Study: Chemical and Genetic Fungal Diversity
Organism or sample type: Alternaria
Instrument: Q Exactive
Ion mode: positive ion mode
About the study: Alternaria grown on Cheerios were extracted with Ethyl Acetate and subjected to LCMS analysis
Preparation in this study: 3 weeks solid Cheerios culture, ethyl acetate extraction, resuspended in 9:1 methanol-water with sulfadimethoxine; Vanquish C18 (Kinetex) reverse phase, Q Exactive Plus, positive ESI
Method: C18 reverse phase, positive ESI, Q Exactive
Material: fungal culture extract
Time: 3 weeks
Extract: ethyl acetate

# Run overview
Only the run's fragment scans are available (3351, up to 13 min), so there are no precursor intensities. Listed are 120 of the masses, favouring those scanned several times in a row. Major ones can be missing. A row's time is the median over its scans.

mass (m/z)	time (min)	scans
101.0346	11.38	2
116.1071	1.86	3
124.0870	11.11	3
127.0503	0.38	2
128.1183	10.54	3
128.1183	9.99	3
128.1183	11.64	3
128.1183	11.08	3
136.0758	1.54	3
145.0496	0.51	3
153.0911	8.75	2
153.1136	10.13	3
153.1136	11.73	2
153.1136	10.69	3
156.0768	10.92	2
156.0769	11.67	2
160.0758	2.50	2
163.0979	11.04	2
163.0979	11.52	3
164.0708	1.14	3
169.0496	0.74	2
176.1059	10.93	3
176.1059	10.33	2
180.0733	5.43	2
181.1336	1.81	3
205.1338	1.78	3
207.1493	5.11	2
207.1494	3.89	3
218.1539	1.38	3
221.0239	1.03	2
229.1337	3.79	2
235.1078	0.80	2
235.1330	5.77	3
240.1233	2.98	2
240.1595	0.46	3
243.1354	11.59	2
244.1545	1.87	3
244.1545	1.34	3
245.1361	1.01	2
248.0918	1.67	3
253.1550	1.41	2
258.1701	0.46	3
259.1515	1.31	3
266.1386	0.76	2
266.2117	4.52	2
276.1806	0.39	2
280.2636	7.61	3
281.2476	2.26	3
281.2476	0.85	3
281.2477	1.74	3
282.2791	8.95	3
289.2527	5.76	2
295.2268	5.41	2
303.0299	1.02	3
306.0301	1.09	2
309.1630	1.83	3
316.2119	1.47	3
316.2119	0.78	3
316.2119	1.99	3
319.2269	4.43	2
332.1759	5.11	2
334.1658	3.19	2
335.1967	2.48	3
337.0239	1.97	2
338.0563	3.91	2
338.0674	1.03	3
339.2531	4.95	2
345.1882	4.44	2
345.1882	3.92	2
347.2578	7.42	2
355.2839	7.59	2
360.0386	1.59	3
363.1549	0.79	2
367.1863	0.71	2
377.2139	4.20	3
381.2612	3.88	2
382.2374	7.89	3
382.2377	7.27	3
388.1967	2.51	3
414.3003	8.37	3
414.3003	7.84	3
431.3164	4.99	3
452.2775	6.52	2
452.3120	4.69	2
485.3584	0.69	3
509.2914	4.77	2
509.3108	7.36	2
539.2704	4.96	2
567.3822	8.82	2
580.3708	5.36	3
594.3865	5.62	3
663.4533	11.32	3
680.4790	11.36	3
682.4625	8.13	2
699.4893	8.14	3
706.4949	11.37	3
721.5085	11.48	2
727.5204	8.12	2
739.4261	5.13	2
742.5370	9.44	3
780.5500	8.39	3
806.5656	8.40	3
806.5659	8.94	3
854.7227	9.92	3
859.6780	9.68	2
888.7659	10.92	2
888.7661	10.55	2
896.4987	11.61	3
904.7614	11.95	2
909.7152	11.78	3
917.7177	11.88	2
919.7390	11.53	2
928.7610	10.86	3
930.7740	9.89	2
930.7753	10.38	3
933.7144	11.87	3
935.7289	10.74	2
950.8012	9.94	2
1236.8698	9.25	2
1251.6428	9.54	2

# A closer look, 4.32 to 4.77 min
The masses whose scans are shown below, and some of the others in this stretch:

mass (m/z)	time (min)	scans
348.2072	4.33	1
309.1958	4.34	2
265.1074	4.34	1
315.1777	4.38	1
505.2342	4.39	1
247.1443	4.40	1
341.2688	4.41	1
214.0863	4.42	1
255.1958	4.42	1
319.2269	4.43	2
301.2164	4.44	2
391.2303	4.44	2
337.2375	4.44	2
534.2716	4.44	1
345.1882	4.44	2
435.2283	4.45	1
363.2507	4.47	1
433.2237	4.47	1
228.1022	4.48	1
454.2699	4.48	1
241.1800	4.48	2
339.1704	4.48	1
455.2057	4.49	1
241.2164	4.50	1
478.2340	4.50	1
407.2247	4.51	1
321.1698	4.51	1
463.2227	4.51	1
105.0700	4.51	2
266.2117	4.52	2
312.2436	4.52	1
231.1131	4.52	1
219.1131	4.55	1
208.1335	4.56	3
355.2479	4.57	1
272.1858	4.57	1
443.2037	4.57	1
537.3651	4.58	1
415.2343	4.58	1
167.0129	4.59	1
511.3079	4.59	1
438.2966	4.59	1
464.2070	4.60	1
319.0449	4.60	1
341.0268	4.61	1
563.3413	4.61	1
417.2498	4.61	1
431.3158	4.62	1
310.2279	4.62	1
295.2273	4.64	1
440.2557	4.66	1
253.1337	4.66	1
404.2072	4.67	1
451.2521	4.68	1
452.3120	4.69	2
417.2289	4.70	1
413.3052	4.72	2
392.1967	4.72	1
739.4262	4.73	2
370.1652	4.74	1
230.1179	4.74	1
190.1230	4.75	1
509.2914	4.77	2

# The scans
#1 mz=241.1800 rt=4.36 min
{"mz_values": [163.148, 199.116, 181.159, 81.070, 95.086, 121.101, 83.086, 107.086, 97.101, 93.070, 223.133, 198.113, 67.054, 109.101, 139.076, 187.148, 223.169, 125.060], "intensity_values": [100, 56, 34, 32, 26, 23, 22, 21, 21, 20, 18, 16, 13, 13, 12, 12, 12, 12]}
The ion is C14H25O3+.
Annotated peaks: 67.054 C5H7+; 81.070 C6H9+; 83.086 C6H11+; 93.070 C7H9+; 95.086 C7H11+; 97.101 C7H13+; 107.086 C8H11+; 109.101 C8H13+; 121.101 C9H13+; 125.060 C7H9O2+; 139.076 C8H11O2+; 163.148 C12H19+ loss of C2H6O3; 181.159 C12H21O+ loss of C2H4O2; 187.148 C14H19+ loss of 3 H2O; 223.169 C14H23O2+ loss of H2O

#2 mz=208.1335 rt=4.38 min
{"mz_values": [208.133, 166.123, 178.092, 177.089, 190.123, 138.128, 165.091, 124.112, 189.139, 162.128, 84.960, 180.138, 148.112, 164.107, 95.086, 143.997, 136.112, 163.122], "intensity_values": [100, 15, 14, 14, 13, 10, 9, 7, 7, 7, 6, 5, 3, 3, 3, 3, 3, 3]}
The ion is C12H18NO2+.
Annotated peaks: 95.086 C7H11+; 124.112 C8H14N+ loss of C4H4O2; 136.112 C9H14N+ loss of C3H4O2; 138.128 C9H16N+ loss of C3H2O2; 148.112 C10H14N+ loss of C2H4O2; 162.128 C11H16N+ loss of CH2O2; 164.107 C10H14NO+ loss of C2H4O; 165.091 C10H13O2+ loss of C2H5N; 166.123 C10H16NO+ loss of C2H2O; 180.138 C11H18NO+ loss of CO; 190.123 C12H16NO+ loss of H2O; 208.133 C12H18NO2+ precursor

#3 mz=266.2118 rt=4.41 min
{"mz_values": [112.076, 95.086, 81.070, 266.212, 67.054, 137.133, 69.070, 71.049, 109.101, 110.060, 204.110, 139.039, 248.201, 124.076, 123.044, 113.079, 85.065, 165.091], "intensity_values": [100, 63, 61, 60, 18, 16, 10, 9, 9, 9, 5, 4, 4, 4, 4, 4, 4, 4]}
The ion is C16H28NO2+.
Annotated peaks: 67.054 C5H7+; 69.070 C5H9+; 71.049 C4H7O+; 81.070 C6H9+; 95.086 C7H11+; 109.101 C8H13+; 110.060 C6H8NO+; 112.076 C6H10NO+; 124.076 C7H10NO+; 137.133 C10H17+; 248.201 C16H26NO+ loss of H2O; 266.212 C16H28NO2+ precursor

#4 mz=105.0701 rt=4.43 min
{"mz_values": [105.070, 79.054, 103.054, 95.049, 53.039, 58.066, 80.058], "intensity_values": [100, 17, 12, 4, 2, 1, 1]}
The ion is C8H9+.
Annotated peaks: 53.039 C4H5+ loss of C4H4; 79.054 C6H7+ loss of C2H2; 105.070 C8H9+ precursor

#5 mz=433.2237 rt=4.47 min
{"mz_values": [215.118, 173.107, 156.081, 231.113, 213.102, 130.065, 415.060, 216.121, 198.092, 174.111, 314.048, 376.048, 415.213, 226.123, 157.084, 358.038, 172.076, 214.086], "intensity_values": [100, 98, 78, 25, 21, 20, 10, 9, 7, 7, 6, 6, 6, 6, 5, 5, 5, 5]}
Tentative composition C25H29N4O3+.
Annotated peaks: 130.065 C9H8N+; 156.081 C11H10N+; 172.076 C11H10NO+; 173.107 C11H13N2+; 198.092 C13H12NO+; 213.102 C13H13N2O+; 214.086 C13H12NO2+; 215.118 C13H15N2O+; 226.123 C15H16NO+; 231.113 C13H15N2O2+; 415.213 C25H27N4O2+ loss of H2O

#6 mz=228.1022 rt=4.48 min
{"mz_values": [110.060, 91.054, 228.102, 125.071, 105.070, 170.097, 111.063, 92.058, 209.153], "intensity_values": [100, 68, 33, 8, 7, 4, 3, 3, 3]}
The ion is C14H14NO2+.
Annotated peaks: 91.054 C7H7+; 105.070 C8H9+; 110.060 C6H8NO+; 170.097 C12H12N+ loss of C2H2O2; 228.102 C14H14NO2+ precursor

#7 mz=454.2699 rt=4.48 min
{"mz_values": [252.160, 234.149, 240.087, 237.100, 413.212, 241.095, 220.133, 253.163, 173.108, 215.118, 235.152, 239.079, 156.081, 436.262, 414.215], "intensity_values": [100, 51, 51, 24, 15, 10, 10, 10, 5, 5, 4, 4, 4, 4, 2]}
Tentative composition C26H36N3O4+.
Annotated peaks: 156.081 C11H10N+; 173.108 C11H13N2+; 215.118 C13H15N2O+; 220.133 C13H18NO2+; 234.149 C14H20NO2+; 237.100 C12H15NO4+•; 252.160 C14H22NO3+

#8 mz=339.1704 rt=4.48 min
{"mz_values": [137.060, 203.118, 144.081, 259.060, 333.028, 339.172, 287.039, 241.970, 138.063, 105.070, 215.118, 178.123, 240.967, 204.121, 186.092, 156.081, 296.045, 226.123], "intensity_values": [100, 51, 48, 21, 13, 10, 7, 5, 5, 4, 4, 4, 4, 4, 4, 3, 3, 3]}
Likely formula C20H22N2O3 ([M+H]+, ion C20H23N2O3+).
Annotated peaks: 105.070 C8H9+; 137.060 C8H9O2+; 144.081 C10H10N+; 203.118 C12H15N2O+; 215.118 C13H15N2O+; 339.172 C20H23N2O3+ precursor

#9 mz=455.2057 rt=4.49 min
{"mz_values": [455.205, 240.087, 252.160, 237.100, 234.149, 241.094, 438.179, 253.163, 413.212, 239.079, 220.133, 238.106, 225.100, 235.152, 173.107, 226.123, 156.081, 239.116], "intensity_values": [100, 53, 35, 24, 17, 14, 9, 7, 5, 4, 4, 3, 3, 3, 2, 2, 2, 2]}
Mass differences fit NH3 to 438.179. Ranked ion formulas (unconfirmed): C18H35N2O9S+, score 0.30. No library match.

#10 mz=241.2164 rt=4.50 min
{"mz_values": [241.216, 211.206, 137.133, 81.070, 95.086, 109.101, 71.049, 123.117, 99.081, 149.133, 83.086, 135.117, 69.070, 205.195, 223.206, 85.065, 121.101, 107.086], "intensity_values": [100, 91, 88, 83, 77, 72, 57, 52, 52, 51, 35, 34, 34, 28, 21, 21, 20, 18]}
Likely formula C15H28O2 ([M+H]+, ion C15H29O2+).
Annotated peaks: 69.070 C5H9+; 71.049 C4H7O+; 81.070 C6H9+; 83.086 C6H11+; 85.065 C5H9O+; 95.086 C7H11+; 99.081 C6H11O+; 107.086 C8H11+; 109.101 C8H13+; 121.101 C9H13+; 123.117 C9H15+; 137.133 C10H17+; 205.195 C15H25+ loss of 2 H2O; 211.206 C14H27O+ loss of CH2O; 223.206 C15H27O+ loss of H2O; 241.216 C15H29O2+ precursor

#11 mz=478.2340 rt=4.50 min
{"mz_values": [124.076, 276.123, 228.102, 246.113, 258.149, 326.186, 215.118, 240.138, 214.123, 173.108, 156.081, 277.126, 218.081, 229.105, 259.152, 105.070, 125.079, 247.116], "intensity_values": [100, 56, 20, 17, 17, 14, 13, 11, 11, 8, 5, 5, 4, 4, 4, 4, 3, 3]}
Tentative composition C27H32N3O5+.
Annotated peaks: 124.076 C7H10NO+; 156.081 C11H10N+; 173.108 C11H13N2+; 214.123 C14H16NO+; 215.118 C13H15N2O+; 218.081 C12H12NO3+; 228.102 C14H14NO2+; 240.138 C16H18NO+; 246.113 C14H16NO3+; 258.149 C16H20NO2+; 276.123 C15H18NO4+; 326.186 C19H24N3O2+

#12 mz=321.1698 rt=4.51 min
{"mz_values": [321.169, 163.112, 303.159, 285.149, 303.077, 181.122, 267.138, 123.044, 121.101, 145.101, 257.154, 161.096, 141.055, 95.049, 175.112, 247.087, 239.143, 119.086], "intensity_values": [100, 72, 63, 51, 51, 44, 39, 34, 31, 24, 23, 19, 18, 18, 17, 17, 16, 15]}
Likely formula C18H24O5 ([M+H]+, ion C18H25O5+).
Annotated peaks: 95.049 C6H7O+; 119.086 C9H11+; 121.101 C9H13+; 123.044 C7H7O2+; 141.055 C7H9O3+; 145.101 C11H13+; 161.096 C11H13O+; 163.112 C11H15O+; 175.112 C12H15O+; 181.122 C11H17O2+; 239.143 C17H19O+; 257.154 C17H21O2+ loss of CH2O2 + H2O; 267.138 C18H19O2+ loss of 3 H2O; 285.149 C18H21O3+ loss of 2 H2O; 303.159 C18H23O4+ loss of H2O; 321.169 C18H25O5+ precursor

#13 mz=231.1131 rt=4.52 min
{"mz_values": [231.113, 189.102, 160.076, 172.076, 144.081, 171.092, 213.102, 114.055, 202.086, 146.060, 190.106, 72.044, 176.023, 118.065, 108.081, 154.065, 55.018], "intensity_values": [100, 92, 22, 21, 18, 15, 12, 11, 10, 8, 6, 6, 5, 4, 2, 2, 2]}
The ion is C13H15N2O2+.
Annotated peaks: 72.044 C3H6NO+; 114.055 C5H8NO2+; 118.065 C8H8N+; 144.081 C10H10N+ loss of C3H5NO2; 146.060 C9H8NO+ loss of C4H7NO; 160.076 C10H10NO+ loss of C3H5NO; 171.092 C11H11N2+ loss of C2H4O2; 172.076 C11H10NO+ loss of C2H5NO; 189.102 C11H13N2O+ loss of C2H2O; 202.086 C12H12NO2+ loss of CH3N; 213.102 C13H13N2O+ loss of H2O; 231.113 C13H15N2O2+ precursor

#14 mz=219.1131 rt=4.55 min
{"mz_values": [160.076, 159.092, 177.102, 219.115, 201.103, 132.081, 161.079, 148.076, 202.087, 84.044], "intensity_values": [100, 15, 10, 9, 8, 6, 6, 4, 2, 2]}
Likely formula C12H14N2O2 ([M+H]+, ion C12H15N2O2+).
Structure candidates for C12H14N2O2 [M+H]+, most likely first: N-Acetylserotonin, CC(=O)NCCc1c[nH]c2ccc(O)cc12, p=11%; 3a-acetoxyl-1,2,3,3a,8,8a-hexahydropyrrolo-[2,3-b]indol, CC(=O)OC12CCNC1Nc1ccccc12, p=3%; other, p=86%
Annotated peaks: 132.081 C9H10N+ loss of C3H5NO2; 159.092 C10H11N2+ loss of C2H4O2; 160.076 C10H10NO+ loss of C2H5NO; 177.102 C10H13N2O+ loss of C2H2O; 201.103 C12H13N2O+ loss of H2O; 219.115 C12H15N2O2+ precursor

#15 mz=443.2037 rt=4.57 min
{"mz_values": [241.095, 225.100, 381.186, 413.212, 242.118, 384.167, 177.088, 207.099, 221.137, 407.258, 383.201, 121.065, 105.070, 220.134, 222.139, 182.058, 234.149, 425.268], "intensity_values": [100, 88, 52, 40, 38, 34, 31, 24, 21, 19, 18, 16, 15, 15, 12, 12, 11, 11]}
Fragments with one fitting formula: 121.065 C8H9O+, 105.070 C8H9+. Ranked ion formulas (unconfirmed): C21H35N2O4S2+, score 0.10. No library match.

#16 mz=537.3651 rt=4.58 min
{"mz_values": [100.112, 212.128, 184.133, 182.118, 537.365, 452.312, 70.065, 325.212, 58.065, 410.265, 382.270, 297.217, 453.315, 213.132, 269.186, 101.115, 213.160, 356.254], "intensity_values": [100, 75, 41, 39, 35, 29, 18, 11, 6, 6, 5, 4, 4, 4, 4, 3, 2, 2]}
Likely formula C28H48N4O6 ([M+H]+, ion C28H49N4O6+).
Annotated peaks: 58.065 C3H8N+; 70.065 C4H8N+; 100.112 C6H14N+; 182.118 C10H16NO2+; 184.133 C10H18NO2+; 212.128 C11H18NO3+; 297.217 C16H29N2O3+; 325.212 C17H29N2O4+; 382.270 C20H36N3O4+; 410.265 C21H36N3O5+; 452.312 C24H42N3O5+ loss of C4H7NO; 537.365 C28H49N4O6+ precursor

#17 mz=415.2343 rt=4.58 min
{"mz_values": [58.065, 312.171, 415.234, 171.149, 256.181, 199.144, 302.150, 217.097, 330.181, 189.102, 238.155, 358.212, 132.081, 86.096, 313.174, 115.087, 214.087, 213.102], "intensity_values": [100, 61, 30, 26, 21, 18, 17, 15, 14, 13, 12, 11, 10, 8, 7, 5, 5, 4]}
[M+H]+ of Tentoxin (C22H30N4O4); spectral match. CC(C)CC1NC(=O)C(C)N(C)C(=O)CNC(=O)C(=Cc2ccccc2)N(C)C1=O Stereochemistry is not determined.
Annotated peaks: 58.065 C3H8N+; 86.096 C5H12N+; 115.087 C5H11N2O+; 132.081 C9H10N+; 171.149 C9H19N2O+; 189.102 C11H13N2O+; 199.144 C10H19N2O2+; 217.097 C12H13N2O2+; 238.155 C12H20N3O2+; 256.181 C16H22N3+; 302.150 C16H20N3O3+; 312.171 C18H22N3O2+; 330.181 C18H24N3O3+ loss of C4H7NO; 358.212 C20H28N3O3+ loss of C2H3NO; 415.234 C22H31N4O4+ precursor

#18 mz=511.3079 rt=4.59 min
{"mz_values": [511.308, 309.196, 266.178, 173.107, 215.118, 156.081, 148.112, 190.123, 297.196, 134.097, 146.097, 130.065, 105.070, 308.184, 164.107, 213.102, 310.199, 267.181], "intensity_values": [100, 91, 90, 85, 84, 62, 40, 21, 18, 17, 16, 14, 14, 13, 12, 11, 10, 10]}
Fragments with one fitting formula: 173.107 C11H13N2+, 164.107 C10H14NO+, 156.081 C11H10N+, 148.112 C10H14N+, 146.097 C10H12N+, 134.097 C9H12N+, 130.065 C9H8N+, 105.070 C8H9+. Often a marker: 130.065 (indole methylene); isomers are possible. No formula scored well. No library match.

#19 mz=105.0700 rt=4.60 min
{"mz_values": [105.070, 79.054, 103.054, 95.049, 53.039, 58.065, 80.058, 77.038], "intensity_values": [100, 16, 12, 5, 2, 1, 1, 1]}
The ion is C8H9+.
Annotated peaks: 53.039 C4H5+ loss of C4H4; 77.038 C6H5+ loss of C2H4; 79.054 C6H7+ loss of C2H2; 105.070 C8H9+ precursor

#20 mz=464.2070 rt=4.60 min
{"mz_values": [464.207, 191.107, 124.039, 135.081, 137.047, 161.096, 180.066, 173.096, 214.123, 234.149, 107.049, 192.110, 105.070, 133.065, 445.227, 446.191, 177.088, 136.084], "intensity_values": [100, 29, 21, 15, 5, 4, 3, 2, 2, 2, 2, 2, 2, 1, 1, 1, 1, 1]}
Ranked ion formulas (unconfirmed): C27H30NO6+, score 0.81. If right, neutral C27H29NO6, [M+H]+. Under C27H30NO6+: fragment formulas: 234.149 C14H20NO2+, 214.123 C14H16NO+, 191.107 C12H15O2+, 180.066 C9H10NO3+, 173.096 C12H13O+, 161.096 C11H13O+, 135.081 C9H11O+, 133.065 C9H9O+, 124.039 C6H6NO2+, 107.049 C7H7O+, 105.070 C8H9+. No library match.

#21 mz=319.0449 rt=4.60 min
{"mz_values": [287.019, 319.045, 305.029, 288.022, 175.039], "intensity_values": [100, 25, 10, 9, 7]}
The ion is C15H11O8+.
Annotated peaks: 175.039 C10H7O3+; 305.029 C14H9O8+ loss of CH2; 319.045 C15H11O8+ precursor

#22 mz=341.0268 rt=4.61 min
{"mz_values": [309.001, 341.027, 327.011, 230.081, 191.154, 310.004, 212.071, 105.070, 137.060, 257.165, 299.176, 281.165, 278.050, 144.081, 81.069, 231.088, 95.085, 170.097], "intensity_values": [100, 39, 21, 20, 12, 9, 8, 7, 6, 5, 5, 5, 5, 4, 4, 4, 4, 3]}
Likely formula C15H10O8 ([M+Na]+, ion C15H10NaO8+).
Structure candidates for C15H10O8 [M+Na]+, most likely first: 4-O-Carbomethoxylamellicolic anhydride, COC(=O)c1c(O)c2c3c(c(O)cc(O)c3c1C)C(=O)OC2=O, p=9%; Lateropyrone, COC(=O)c1oc(=O)c2c(O)c3c(=O)cc(C)oc3cc2c1O, p=5%; other, p=86%
Annotated peaks: 327.011 C14H8NaO8+ loss of CH2; 341.027 C15H10NaO8+ precursor

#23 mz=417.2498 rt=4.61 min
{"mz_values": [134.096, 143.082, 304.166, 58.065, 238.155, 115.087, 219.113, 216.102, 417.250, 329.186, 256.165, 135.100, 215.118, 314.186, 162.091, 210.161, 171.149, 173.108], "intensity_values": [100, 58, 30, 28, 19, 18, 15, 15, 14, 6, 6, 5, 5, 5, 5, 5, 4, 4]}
Likely formula C22H32N4O4 ([M+H]+, ion C22H33N4O4+).
Structure candidates for C22H32N4O4 [M+H]+, most likely first: CC(C)CC1N=C(O)C(C)N(C)C(=O)CN=C(O)C(Cc2ccccc2)N(C)C1=O, p=14%; CC(C)CC1NC(=O)C(Cc2ccccc2)N(C)C(=O)CNC(=O)C(C)N(C)C1=O (in silico), p=3%; other, p=83%
Annotated peaks: 58.065 C3H8N+; 115.087 C5H11N2O+; 134.096 C9H12N+; 143.082 C6H11N2O2+; 162.091 C10H12NO+; 210.161 C11H20N3O+; 215.118 C13H15N2O+; 216.102 C13H14NO2+; 219.113 C12H15N2O2+; 238.155 C12H20N3O2+; 256.165 C12H22N3O3+; 304.166 C16H22N3O3+; 314.186 C18H24N3O2+; 329.186 C19H25N2O3+ loss of C3H8N2O; 417.250 C22H33N4O4+ precursor

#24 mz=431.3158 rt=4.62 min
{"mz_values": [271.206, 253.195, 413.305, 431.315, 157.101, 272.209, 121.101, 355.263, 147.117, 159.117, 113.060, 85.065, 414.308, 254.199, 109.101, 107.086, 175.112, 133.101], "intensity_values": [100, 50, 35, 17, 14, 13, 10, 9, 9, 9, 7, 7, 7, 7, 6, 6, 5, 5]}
The ion is C27H43O4+. Likely class: Steroids and steroid derivatives.
Annotated peaks: 85.065 C5H9O+; 107.086 C8H11+; 109.101 C8H13+; 113.060 C6H9O2+; 121.101 C9H13+; 133.101 C10H13+; 147.117 C11H15+; 157.101 C12H13+; 159.117 C12H15+; 175.112 C12H15O+; 253.195 C19H25+; 271.206 C19H27O+; 355.263 C24H35O2+ loss of C3H8O2; 413.305 C27H41O3+ loss of H2O; 431.315 C27H43O4+ precursor

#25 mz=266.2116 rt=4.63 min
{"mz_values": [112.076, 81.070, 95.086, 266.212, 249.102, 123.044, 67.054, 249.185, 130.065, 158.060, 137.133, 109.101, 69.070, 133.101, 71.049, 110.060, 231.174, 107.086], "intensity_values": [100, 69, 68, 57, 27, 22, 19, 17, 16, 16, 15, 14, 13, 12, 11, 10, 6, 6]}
The ion is C16H28NO2+.
Annotated peaks: 67.054 C5H7+; 69.070 C5H9+; 71.049 C4H7O+; 81.070 C6H9+; 95.086 C7H11+; 107.086 C8H11+; 109.101 C8H13+; 110.060 C6H8NO+; 112.076 C6H10NO+; 123.044 C7H7O2+; 130.065 C9H8N+; 133.101 C10H13+; 137.133 C10H17+; 231.174 C16H23O+ loss of H2O + NH3; 249.185 C16H25O2+ loss of NH3; 266.212 C16H28NO2+ precursor

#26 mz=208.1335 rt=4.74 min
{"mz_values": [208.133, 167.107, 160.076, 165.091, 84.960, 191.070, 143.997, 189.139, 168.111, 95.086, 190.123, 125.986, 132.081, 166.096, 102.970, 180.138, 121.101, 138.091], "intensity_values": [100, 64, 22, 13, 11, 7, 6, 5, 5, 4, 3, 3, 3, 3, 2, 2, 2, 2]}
Tentative composition C12H18NO2+. This ion alone may not settle the call.
Annotated peaks: 95.086 C7H11+; 160.076 C10H10NO+; 165.091 C10H13O2+ loss of C2H5N; 167.107 C10H15O2+ loss of C2H3N; 190.123 C12H16NO+ loss of H2O; 208.133 C12H18NO2+ precursor

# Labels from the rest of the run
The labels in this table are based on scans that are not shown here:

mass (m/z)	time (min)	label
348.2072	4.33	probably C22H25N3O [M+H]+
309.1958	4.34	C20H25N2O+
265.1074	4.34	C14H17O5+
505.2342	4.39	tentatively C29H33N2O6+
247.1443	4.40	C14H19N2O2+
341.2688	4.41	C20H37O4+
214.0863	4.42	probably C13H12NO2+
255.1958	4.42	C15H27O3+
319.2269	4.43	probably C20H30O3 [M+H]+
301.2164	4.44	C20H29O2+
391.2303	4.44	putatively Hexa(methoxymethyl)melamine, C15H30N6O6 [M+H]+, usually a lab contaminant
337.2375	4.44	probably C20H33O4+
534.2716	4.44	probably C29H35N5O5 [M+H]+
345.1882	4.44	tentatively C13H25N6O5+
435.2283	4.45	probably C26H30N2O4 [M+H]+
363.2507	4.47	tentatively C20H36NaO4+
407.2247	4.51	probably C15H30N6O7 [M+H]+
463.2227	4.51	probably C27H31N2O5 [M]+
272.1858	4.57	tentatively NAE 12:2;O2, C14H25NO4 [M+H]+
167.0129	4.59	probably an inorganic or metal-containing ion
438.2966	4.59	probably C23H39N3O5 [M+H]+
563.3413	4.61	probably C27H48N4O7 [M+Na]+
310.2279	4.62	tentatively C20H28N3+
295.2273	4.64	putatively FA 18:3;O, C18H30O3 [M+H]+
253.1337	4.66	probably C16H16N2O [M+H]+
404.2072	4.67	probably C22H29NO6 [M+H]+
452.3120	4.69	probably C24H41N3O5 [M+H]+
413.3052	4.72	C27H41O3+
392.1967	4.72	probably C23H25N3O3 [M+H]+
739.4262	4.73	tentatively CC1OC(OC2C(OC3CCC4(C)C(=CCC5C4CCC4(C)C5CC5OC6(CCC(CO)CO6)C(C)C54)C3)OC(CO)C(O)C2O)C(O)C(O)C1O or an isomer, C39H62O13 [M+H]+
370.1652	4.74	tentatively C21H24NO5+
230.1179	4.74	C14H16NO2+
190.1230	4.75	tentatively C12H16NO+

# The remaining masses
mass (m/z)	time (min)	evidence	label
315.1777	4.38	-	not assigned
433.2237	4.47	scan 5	tentatively C25H29N4O3+
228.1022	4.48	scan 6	C14H14NO2+
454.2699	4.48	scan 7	tentatively C26H36N3O4+
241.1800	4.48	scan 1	C14H25O3+
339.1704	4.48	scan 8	probably C20H22N2O3 [M+H]+
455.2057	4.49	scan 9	not assigned
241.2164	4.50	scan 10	probably C15H28O2 [M+H]+
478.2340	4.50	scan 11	tentatively C27H32N3O5+
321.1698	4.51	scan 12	probably C18H24O5 [M+H]+
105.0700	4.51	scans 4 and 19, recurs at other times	C8H9+ (perhaps background, or a peak's tail)
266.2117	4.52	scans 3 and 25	C16H28NO2+
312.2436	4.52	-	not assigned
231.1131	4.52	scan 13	C13H15N2O2+
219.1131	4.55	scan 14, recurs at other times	probably C12H14N2O2 [M+H]+ (perhaps background, or a peak's tail)
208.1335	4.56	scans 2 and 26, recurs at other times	C12H18NO2+ (perhaps background, or a peak's tail)
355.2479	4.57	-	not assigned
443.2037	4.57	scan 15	not assigned
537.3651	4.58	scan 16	probably C28H48N4O6 [M+H]+
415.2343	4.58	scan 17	putatively Tentoxin or an isomer, C22H30N4O4 [M+H]+
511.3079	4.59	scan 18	not assigned
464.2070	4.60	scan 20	not assigned
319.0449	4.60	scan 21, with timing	probably [M+H]+ of the molecule that gives 341.0268 (C15H10O8)
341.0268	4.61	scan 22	probably C15H10O8 [M+Na]+
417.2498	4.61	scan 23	probably C22H32N4O4 [M+H]+
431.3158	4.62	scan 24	C27H43O4+
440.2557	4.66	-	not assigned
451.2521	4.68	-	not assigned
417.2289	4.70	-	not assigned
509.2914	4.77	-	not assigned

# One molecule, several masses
- At 4.61 min, 2 masses probably come from one molecule, C15H10O8: 341.0268 [M+Na]+ and 319.0449 [M+H]+.